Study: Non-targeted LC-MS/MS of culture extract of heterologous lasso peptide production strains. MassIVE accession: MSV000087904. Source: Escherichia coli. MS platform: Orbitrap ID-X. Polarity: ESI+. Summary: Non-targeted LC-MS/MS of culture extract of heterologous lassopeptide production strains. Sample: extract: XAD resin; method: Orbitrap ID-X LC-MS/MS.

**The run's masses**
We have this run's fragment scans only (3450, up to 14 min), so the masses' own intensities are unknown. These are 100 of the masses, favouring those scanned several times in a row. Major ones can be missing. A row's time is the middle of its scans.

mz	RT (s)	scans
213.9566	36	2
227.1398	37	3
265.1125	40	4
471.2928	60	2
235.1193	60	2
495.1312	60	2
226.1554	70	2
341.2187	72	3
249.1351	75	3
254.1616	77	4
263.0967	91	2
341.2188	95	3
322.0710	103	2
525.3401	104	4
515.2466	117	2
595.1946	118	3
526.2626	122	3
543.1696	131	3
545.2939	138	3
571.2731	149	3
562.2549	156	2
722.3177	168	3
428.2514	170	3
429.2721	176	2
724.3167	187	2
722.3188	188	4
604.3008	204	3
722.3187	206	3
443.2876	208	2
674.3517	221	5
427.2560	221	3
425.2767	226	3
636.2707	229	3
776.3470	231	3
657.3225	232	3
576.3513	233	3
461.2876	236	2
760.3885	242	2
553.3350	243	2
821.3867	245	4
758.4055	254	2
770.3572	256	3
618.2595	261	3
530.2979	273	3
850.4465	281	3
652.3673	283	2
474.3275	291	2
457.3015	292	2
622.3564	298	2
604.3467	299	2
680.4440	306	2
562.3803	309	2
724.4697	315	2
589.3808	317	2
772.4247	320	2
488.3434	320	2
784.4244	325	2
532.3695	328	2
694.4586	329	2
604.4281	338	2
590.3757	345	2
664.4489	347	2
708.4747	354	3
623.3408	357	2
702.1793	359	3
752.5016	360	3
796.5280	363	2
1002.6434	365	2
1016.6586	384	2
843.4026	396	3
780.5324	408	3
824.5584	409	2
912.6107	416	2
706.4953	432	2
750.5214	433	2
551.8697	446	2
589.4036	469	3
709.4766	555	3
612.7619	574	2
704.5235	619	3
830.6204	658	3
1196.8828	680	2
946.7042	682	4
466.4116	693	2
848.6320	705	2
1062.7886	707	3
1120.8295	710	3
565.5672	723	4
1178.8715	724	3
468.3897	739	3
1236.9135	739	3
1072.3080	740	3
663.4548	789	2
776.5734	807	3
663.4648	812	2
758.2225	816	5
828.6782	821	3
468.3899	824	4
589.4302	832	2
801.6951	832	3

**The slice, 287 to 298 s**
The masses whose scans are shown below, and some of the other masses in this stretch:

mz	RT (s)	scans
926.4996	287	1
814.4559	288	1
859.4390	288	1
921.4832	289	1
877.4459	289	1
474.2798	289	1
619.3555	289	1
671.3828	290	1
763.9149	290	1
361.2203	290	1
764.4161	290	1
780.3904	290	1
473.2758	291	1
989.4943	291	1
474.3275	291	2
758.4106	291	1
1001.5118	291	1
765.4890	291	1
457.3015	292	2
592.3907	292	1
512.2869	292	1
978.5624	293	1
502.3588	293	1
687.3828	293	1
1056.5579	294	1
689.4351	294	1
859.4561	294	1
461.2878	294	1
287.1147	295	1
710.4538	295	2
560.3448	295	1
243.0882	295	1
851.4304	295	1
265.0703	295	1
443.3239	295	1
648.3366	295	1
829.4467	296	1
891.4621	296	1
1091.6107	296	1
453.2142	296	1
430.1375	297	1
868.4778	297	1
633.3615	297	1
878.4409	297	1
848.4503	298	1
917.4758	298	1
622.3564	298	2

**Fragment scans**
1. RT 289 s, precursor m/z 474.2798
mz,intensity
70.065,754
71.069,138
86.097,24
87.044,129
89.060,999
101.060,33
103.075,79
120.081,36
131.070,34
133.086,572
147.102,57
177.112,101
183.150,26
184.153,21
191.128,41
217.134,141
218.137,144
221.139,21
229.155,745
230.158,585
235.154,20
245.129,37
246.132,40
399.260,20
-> Best ion formula, uncertain: C25H37N4O5+. (p = 0.88) Class: Polypeptides. The selected precursor is its M+1 isotope peak.

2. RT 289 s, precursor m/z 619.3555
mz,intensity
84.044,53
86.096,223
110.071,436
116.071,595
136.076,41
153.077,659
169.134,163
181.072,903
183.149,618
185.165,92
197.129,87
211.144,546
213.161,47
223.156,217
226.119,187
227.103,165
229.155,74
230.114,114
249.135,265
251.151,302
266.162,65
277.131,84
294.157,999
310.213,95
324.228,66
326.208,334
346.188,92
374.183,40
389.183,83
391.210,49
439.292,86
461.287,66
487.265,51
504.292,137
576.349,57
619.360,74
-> Ion C29H47N8O7+, likely [M+H]+ of C29H46N8O7; structure open. (p = 0.96). Class: Polypeptides.
Peak assignments: m/z 84.044 C4H6NO+; m/z 86.096 C5H12N+; m/z 110.071 C5H8N3+; m/z 116.071 C5H10NO2+; m/z 136.076 C8H10NO+; m/z 153.077 C6H9N4O+; m/z 169.134 C9H17N2O+; m/z 181.072 C7H9N4O2+; m/z 183.149 C10H19N2O+; m/z 185.165 C10H21N2O+; m/z 197.129 C10H17N2O2+; m/z 211.144 C11H19N2O2+; m/z 213.161 C11H21N2O2+; m/z 223.156 C11H19N4O+; m/z 226.119 C10H16N3O3+; m/z 227.103 C10H15N2O4+; m/z 229.155 C11H21N2O3+; m/z 249.135 C12H17N4O2+; m/z 251.151 C12H19N4O2+; m/z 266.162 C12H20N5O2+; m/z 277.131 C13H17N4O3+; m/z 294.157 C13H20N5O3+; m/z 310.213 C16H28N3O3+; m/z 324.228 C17H30N3O3+; m/z 374.183 C18H24N5O4+; m/z 389.183 C19H25N4O5+; m/z 461.287 C23H37N6O4+ (loss of C6H10N2O3); m/z 487.265 C24H35N6O5+ (loss of C5H12N2O2); m/z 504.292 C24H38N7O5+ (loss of C5H9NO2); m/z 576.349 C28H46N7O6+ (loss of HNCO); m/z 619.360 C29H47N8O7+ (precursor)

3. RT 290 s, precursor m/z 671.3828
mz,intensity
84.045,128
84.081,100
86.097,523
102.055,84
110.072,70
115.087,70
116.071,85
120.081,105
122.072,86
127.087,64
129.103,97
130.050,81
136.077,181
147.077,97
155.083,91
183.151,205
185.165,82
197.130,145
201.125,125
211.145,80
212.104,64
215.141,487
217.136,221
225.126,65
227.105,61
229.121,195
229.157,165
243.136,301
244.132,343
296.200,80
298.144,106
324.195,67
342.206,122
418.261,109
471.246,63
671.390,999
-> Small ions: 130.050 C5H8NO3+, 127.087 C6H11N2O+, 120.081 C8H10N+, 116.071 C5H10NO2+, 115.087 C5H11N2O+, 102.055 C4H8NO2+, 86.097 C5H12N+, 84.081 C5H10N+, 84.045 C4H6NO+.

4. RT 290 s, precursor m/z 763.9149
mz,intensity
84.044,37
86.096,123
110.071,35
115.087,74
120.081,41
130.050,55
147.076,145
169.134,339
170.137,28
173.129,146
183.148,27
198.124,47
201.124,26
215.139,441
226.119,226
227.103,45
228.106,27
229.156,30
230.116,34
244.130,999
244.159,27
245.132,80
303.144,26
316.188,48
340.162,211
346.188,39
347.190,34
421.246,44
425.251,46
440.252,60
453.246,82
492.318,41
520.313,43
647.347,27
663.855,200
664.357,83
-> Small ions: 173.129 C8H17N2O2+, 169.134 C9H17N2O+, 147.076 C5H11N2O3+, 130.050 C5H8NO3+, 115.087 C5H11N2O+, 86.096 C5H12N+.

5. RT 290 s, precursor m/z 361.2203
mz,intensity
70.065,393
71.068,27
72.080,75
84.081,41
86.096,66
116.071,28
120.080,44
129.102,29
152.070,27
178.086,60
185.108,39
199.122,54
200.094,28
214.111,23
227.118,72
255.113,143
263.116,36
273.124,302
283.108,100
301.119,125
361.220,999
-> Small ions: 120.080 C8H10N+, 116.071 C5H10NO2+, 86.096 C5H12N+, 84.081 C5H10N+, 72.080 C4H10N+, 70.065 C4H8N+.

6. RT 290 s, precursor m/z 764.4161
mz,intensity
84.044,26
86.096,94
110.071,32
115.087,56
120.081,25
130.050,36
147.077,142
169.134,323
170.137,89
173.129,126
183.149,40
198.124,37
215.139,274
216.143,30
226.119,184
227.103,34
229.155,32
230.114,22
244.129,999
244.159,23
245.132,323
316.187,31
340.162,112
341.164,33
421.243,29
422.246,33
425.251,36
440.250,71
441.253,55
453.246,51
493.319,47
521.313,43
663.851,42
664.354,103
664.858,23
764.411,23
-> Small ions: 173.129 C8H17N2O2+, 169.134 C9H17N2O+, 147.077 C5H11N2O3+, 115.087 C5H11N2O+, 86.096 C5H12N+.

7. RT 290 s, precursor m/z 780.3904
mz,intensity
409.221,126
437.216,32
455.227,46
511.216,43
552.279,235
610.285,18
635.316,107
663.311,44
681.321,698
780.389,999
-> Ion C37H55N7NaO10+, likely [M+Na]+ of C37H55N7O10; structure open. (p = 0.99). Class: Carboxylic acids and derivatives.
Peak assignments: m/z 635.316 C31H44N6NaO7+ (loss of C6H11NO3); m/z 681.321 C32H46N6NaO9+ (loss of C5H9NO); m/z 780.389 C37H55N7NaO10+ (precursor)
Structure candidates for C37H55N7O10 [M+Na]+, most likely first: 21% CC(NC(=O)C(N)C(C)C)C(=O)N1CCCC1C(=O)NC(Cc1ccccc1)C(=O)N1CCCC1C(=O)NC(CCC(=O)O)C(=O)NC(C(=O)O)C(C)C (in silico); 79% none of these

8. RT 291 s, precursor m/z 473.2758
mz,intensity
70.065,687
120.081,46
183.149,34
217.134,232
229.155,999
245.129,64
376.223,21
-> Ion formula C25H37N4O5+; adduct and structure open. (p = 0.94). Class: Polypeptides.
Peak assignments: m/z 70.065 C4H8N+; m/z 120.081 C8H10N+; m/z 217.134 C13H17N2O+; m/z 229.155 C11H21N2O3+; m/z 245.129 C14H17N2O2+

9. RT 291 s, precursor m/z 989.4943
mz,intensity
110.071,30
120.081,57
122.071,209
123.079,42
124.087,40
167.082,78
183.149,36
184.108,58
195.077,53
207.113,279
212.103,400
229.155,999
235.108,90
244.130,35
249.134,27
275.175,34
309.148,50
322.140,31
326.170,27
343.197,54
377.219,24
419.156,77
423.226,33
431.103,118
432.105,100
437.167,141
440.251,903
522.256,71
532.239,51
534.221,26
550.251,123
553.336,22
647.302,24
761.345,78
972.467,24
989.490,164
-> Ion C45H69N10O15+, likely [M+H]+ of C45H68N10O15; structure open. (p = 0.83).
Peak assignments: m/z 120.081 C8H10N+; m/z 122.071 C6H8N3+; m/z 167.082 C8H11N2O2+; m/z 184.108 C8H14N3O2+; m/z 195.077 C9H11N2O3+; m/z 207.113 C11H15N2O2+; m/z 212.103 C9H14N3O3+; m/z 229.155 C11H21N2O3+; m/z 235.108 C12H15N2O3+; m/z 309.148 C20H21O3+; m/z 989.490 C45H69N10O15+ (precursor)

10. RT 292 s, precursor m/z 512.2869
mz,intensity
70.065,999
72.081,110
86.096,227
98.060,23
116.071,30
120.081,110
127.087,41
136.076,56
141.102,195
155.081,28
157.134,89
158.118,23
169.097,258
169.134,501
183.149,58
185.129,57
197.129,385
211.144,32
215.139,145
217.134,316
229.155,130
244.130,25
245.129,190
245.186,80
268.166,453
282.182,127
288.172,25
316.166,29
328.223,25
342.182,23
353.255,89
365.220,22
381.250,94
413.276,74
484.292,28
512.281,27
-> Ion C27H38N5O5+, likely [M+H]+ of C27H37N5O5; structure open. (p = 0.97). Class: Carboxylic acids and derivatives.
Peak assignments: m/z 70.065 C4H8N+; m/z 72.081 C4H10N+; m/z 86.096 C5H12N+; m/z 120.081 C8H10N+; m/z 127.087 C6H11N2O+; m/z 136.076 C8H10NO+; m/z 141.102 C7H13N2O+; m/z 157.134 C8H17N2O+; m/z 169.097 C8H13N2O2+; m/z 169.134 C9H17N2O+; m/z 183.149 C10H19N2O+; m/z 185.129 C9H17N2O2+; m/z 197.129 C10H17N2O2+; m/z 215.139 C10H19N2O3+; m/z 217.134 C13H17N2O+; m/z 229.155 C11H21N2O3+; m/z 245.129 C14H17N2O2+; m/z 245.186 C12H25N2O3+; m/z 268.166 C13H22N3O3+; m/z 282.182 C14H24N3O3+; m/z 353.255 C18H33N4O3+ (loss of C9H5NO2); m/z 381.250 C19H33N4O4+ (loss of C8H5NO); m/z 512.281 C27H38N5O5+ (precursor)
Structure candidates for C27H37N5O5 [M+H]+, most likely first: 15% CC1NC(=O)C(C(C)C)NC(=O)C2CCCN2C(=O)C(Cc2ccccc2)NC(=O)C2CCCN2C1=O (in silico); 85% none of these

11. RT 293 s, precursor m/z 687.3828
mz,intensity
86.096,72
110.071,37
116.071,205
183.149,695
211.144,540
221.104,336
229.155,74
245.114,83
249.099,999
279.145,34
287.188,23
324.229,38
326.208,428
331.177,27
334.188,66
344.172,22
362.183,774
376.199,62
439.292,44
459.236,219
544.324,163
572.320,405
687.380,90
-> Ion C33H51N8O8+, likely [M+H]+ of C33H50N8O8; structure open. (p = 0.97). Class: Polypeptides.
Peak assignments: m/z 86.096 C5H12N+; m/z 116.071 C5H10NO2+; m/z 183.149 C10H19N2O+; m/z 211.144 C11H19N2O2+; m/z 221.104 C10H13N4O2+; m/z 229.155 C11H21N2O3+; m/z 249.099 C11H13N4O3+; m/z 334.188 C16H24N5O3+; m/z 376.199 C18H26N5O4+; m/z 459.236 C22H31N6O5+; m/z 544.324 C27H42N7O5+ (loss of C6H9NO3); m/z 687.380 C33H51N8O8+ (precursor)
Structure candidates for C33H50N8O8 [M+H]+, most likely first: 7% CC(C)CC(NC(=O)C1CCCN1C(=O)C(CC(C)C)NC(=O)C(Cc1cnc[nH]1)NC(=O)C1CCC(=O)N1)C(=O)N1CCCC1C(=O)O (in silico); 5% CCC(C)C(NC(=O)C1CCCN1C(=O)C(CC(C)C)NC(=O)C(Cc1cnc[nH]1)NC(=O)C1CCC(=O)N1)C(=O)N1CCCC1C(=O)O (in silico); 88% none of these

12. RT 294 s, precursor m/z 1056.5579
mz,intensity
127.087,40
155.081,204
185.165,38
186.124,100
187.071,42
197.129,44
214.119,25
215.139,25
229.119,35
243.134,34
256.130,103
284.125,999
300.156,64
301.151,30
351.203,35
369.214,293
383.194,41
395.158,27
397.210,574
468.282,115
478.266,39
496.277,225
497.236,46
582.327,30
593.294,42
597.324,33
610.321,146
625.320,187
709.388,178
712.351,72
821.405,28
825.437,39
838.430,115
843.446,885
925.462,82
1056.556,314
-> Ion C46H78N11O17+, likely [M+H]+ of C46H77N11O17; structure open. (p = 0.82).
Peak assignments: m/z 155.081 C7H11N2O2+; m/z 186.124 C8H16N3O2+; m/z 187.071 C7H11N2O4+; m/z 197.129 C10H17N2O2+; m/z 1056.556 C46H78N11O17+ (precursor)

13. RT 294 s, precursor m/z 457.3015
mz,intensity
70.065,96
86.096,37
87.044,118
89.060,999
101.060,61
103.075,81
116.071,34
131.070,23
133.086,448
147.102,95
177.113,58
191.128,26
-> Ion formula C21H45O10+; adduct and structure open. (p = 0.98). Class: Organooxygen compounds.
Peak assignments: m/z 87.044 C4H7O2+; m/z 89.060 C4H9O2+; m/z 101.060 C5H9O2+; m/z 103.075 C5H11O2+; m/z 147.102 C7H15O3+; m/z 177.113 C8H17O4+

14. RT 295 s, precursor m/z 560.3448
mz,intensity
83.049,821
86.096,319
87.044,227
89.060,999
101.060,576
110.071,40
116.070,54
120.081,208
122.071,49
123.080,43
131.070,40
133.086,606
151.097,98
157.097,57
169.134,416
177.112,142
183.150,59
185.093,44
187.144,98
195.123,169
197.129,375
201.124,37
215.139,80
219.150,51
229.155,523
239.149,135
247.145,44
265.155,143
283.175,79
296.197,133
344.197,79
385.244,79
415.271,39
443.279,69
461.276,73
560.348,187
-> Small ions: 169.134 C9H17N2O+, 157.097 C7H13N2O2+, 120.081 C8H10N+, 116.070 C5H10NO2+, 101.060 C5H9O2+, 89.060 C4H9O2+, 87.044 C4H7O2+, 86.096 C5H12N+, 83.049 C5H7O+. Ranked ion formulas (unconfirmed): C29H46N5O6+, score 0.16.

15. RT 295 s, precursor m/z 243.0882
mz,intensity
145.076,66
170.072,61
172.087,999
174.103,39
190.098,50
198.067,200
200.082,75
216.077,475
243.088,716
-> [M+H]+, C12H10N4O2, Cc1cc2nc3nc(O)nc(O)c3nc2cc1C, lumichrome [level 2]. (Organoheterocyclic compounds / Pteridines and derivatives).
Peak assignments: m/z 145.076 C9H9N2+ (loss of C3H2N2O2); m/z 170.072 C10H8N3+ (loss of C2H3NO2); m/z 172.087 C10H10N3+ (loss of C2HNO2); m/z 198.067 C11H8N3O+ (loss of CH3NO); m/z 200.082 C11H10N3O+ (loss of HNCO); m/z 216.077 C11H10N3O2+ (loss of HCN); m/z 243.088 C12H11N4O2+ (precursor)

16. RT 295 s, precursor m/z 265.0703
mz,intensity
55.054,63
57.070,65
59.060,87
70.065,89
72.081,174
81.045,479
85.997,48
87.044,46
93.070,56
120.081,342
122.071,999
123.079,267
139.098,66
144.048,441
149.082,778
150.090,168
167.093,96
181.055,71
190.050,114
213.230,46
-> Comes out with scan 15, and together they fit one molecule, C12H10N4O2, as [M+H]+ there and [M+Na]+ here. So this ion is probably C12H10N4NaO2+.

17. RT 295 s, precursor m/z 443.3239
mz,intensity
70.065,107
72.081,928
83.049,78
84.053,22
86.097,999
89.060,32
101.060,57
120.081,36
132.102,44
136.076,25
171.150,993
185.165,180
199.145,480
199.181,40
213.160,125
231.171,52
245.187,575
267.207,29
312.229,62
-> Ion C22H43N4O5+, likely [M+H]+ of C22H42N4O5; structure open. (p = 1.00).
Peak assignments: m/z 70.065 C4H8N+; m/z 72.081 C4H10N+; m/z 83.049 C5H7O+; m/z 86.097 C5H12N+; m/z 101.060 C5H9O2+; m/z 132.102 C6H14NO2+; m/z 171.150 C9H19N2O+; m/z 185.165 C10H21N2O+; m/z 199.145 C10H19N2O2+; m/z 199.181 C11H23N2O+; m/z 213.160 C11H21N2O2+; m/z 231.171 C11H23N2O3+; m/z 245.187 C12H25N2O3+ (loss of C10H18N2O2); m/z 312.229 C16H30N3O3+ (loss of C6H13NO2)

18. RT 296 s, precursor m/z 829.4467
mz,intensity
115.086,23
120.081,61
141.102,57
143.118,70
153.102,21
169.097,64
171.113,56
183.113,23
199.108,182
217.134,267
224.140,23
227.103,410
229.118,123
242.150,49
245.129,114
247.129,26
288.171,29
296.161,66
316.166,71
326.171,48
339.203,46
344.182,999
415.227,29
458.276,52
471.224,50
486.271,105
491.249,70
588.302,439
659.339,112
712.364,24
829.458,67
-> Ion C40H61N8O11+, likely [M+H]+ of C40H60N8O11; structure open. (p = 0.94). Class: Polypeptides.
Peak assignments: m/z 120.081 C8H10N+; m/z 141.102 C7H13N2O+; m/z 143.118 C7H15N2O+; m/z 169.097 C8H13N2O2+; m/z 171.113 C8H15N2O2+; m/z 199.108 C9H15N2O3+; m/z 217.134 C13H17N2O+; m/z 227.103 C10H15N2O4+; m/z 229.118 C10H17N2O4+; m/z 242.150 C11H20N3O3+; m/z 245.129 C14H17N2O2+; m/z 316.166 C17H22N3O3+; m/z 326.171 C15H24N3O5+; m/z 588.302 C29H42N5O8+

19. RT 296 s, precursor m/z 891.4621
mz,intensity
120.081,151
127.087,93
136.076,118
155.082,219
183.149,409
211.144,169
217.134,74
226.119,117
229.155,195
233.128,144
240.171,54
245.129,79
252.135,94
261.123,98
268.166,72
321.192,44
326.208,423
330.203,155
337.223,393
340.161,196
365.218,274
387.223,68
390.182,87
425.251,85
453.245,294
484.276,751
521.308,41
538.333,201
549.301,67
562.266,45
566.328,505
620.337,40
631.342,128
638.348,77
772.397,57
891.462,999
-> Small ions: 155.082 C7H11N2O2+, 136.076 C8H10NO+, 127.087 C6H11N2O+, 120.081 C8H10N+.

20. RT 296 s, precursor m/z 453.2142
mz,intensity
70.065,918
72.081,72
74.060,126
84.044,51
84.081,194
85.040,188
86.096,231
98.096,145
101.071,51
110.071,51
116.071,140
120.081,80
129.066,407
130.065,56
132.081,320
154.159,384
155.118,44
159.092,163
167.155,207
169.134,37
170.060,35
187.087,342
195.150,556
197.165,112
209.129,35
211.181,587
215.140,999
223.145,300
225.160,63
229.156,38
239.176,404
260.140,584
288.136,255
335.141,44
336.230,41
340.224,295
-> Tentatively CC(O)C(N)C(=O)NC(Cc1c[nH]c2ccccc12)C(=O)NC(Cc1ccccc1)C(=O)O or a related isomer (C24H28N4O5, [M+H]+). (p = 0.52). Class: Polypeptides.
Peak assignments: m/z 70.065 C4H8N+; m/z 72.081 C4H10N+; m/z 74.060 C3H8NO+; m/z 84.044 C4H6NO+; m/z 84.081 C5H10N+; m/z 85.040 C3H5N2O+; m/z 86.096 C5H12N+; m/z 98.096 C6H12N+; m/z 101.071 C4H9N2O+; m/z 110.071 C5H8N3+; m/z 116.071 C5H10NO2+; m/z 120.081 C8H10N+; m/z 129.066 C5H9N2O2+; m/z 130.065 C9H8N+; m/z 132.081 C9H10N+; m/z 154.159 C10H20N+; m/z 155.118 C8H15N2O+; m/z 159.092 C10H11N2+; m/z 167.155 C10H19N2+; m/z 187.087 C11H11N2O+; m/z 195.150 C11H19N2O+; m/z 197.165 C11H21N2O+; m/z 211.181 C12H23N2O+; m/z 215.140 C10H19N2O3+; m/z 223.145 C12H19N2O2+; m/z 225.160 C12H21N2O2+; m/z 239.176 C13H23N2O2+; m/z 260.140 C14H18N3O2+ (loss of C10H11NO3)
Structure candidates for C24H28N4O5 [M+H]+, most likely first: 37% CC(O)C(N)C(=O)NC(Cc1c[nH]c2ccccc12)C(=O)NC(Cc1ccccc1)C(=O)O; 63% none of these

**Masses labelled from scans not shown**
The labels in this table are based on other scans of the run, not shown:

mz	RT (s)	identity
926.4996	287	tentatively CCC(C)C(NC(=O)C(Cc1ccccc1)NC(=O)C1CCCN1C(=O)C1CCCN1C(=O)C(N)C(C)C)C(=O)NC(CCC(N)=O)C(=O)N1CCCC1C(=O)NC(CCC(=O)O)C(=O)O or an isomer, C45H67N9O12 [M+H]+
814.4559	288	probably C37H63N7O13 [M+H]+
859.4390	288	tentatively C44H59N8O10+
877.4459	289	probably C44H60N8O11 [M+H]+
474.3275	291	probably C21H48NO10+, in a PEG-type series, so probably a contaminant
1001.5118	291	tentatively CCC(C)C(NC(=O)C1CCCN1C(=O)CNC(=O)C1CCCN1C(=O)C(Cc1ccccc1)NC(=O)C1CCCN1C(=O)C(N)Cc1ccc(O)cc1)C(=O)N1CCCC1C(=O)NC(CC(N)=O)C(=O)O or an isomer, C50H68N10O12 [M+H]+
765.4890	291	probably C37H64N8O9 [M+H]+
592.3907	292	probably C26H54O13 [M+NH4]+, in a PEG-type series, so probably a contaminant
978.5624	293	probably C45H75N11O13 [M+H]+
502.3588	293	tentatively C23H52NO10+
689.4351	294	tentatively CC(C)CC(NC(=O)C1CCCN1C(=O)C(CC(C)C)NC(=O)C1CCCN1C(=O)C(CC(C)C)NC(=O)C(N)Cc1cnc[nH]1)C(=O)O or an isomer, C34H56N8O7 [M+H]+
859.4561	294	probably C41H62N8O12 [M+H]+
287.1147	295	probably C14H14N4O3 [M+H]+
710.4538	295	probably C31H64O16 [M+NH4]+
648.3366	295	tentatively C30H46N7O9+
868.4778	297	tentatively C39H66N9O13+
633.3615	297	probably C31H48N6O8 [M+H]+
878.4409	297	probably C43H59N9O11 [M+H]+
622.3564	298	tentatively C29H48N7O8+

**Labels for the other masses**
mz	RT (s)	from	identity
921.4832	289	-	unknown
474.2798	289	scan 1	perhaps an isotope peak of C25H37N4O5+
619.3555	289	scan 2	probably C29H46N8O7 [M+H]+
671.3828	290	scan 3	unknown
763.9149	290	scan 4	unknown
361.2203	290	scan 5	unknown
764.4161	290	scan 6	unknown
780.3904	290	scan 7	probably C37H55N7O10 [M+Na]+
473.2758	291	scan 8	C25H37N4O5+
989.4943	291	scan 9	probably C45H68N10O15 [M+H]+
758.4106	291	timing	probably [M+H]+ of the molecule that gives 780.3904 (C37H55N7O10)
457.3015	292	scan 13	C21H45O10+, in a PEG-type series, so probably a contaminant
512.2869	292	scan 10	probably C27H37N5O5 [M+H]+
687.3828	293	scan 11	probably C33H50N8O8 [M+H]+
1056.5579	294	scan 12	probably C46H77N11O17 [M+H]+
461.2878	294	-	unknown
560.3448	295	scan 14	unknown
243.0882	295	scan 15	putatively lumichrome, C12H10N4O2 [M+H]+
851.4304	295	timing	probably [M+Na]+ of the molecule that gives 829.4467 (C40H60N8O11)
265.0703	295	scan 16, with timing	probably [M+Na]+ of the molecule that gives 243.0882 (putatively lumichrome)
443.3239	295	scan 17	probably C22H42N4O5 [M+H]+
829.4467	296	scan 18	probably C40H60N8O11 [M+H]+
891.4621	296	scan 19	unknown
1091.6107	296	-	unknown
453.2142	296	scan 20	tentatively CC(O)C(N)C(=O)NC(Cc1c[nH]c2ccccc12)C(=O)NC(Cc1ccccc1)C(=O)O or an isomer, C24H28N4O5 [M+H]+
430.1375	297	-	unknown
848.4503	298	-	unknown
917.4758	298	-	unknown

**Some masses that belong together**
- At 290 s, 2 masses probably come from one molecule, C37H55N7O10: 780.3904 [M+Na]+ and 758.4106 [M+H]+.
- At 295 s, 2 masses probably come from one molecule, putatively lumichrome (C12H10N4O2): 243.0882 [M+H]+ and 265.0703 [M+Na]+.
- At 296 s, 2 masses probably come from one molecule, C40H60N8O11: 829.4467 [M+H]+ and 851.4304 [M+Na]+.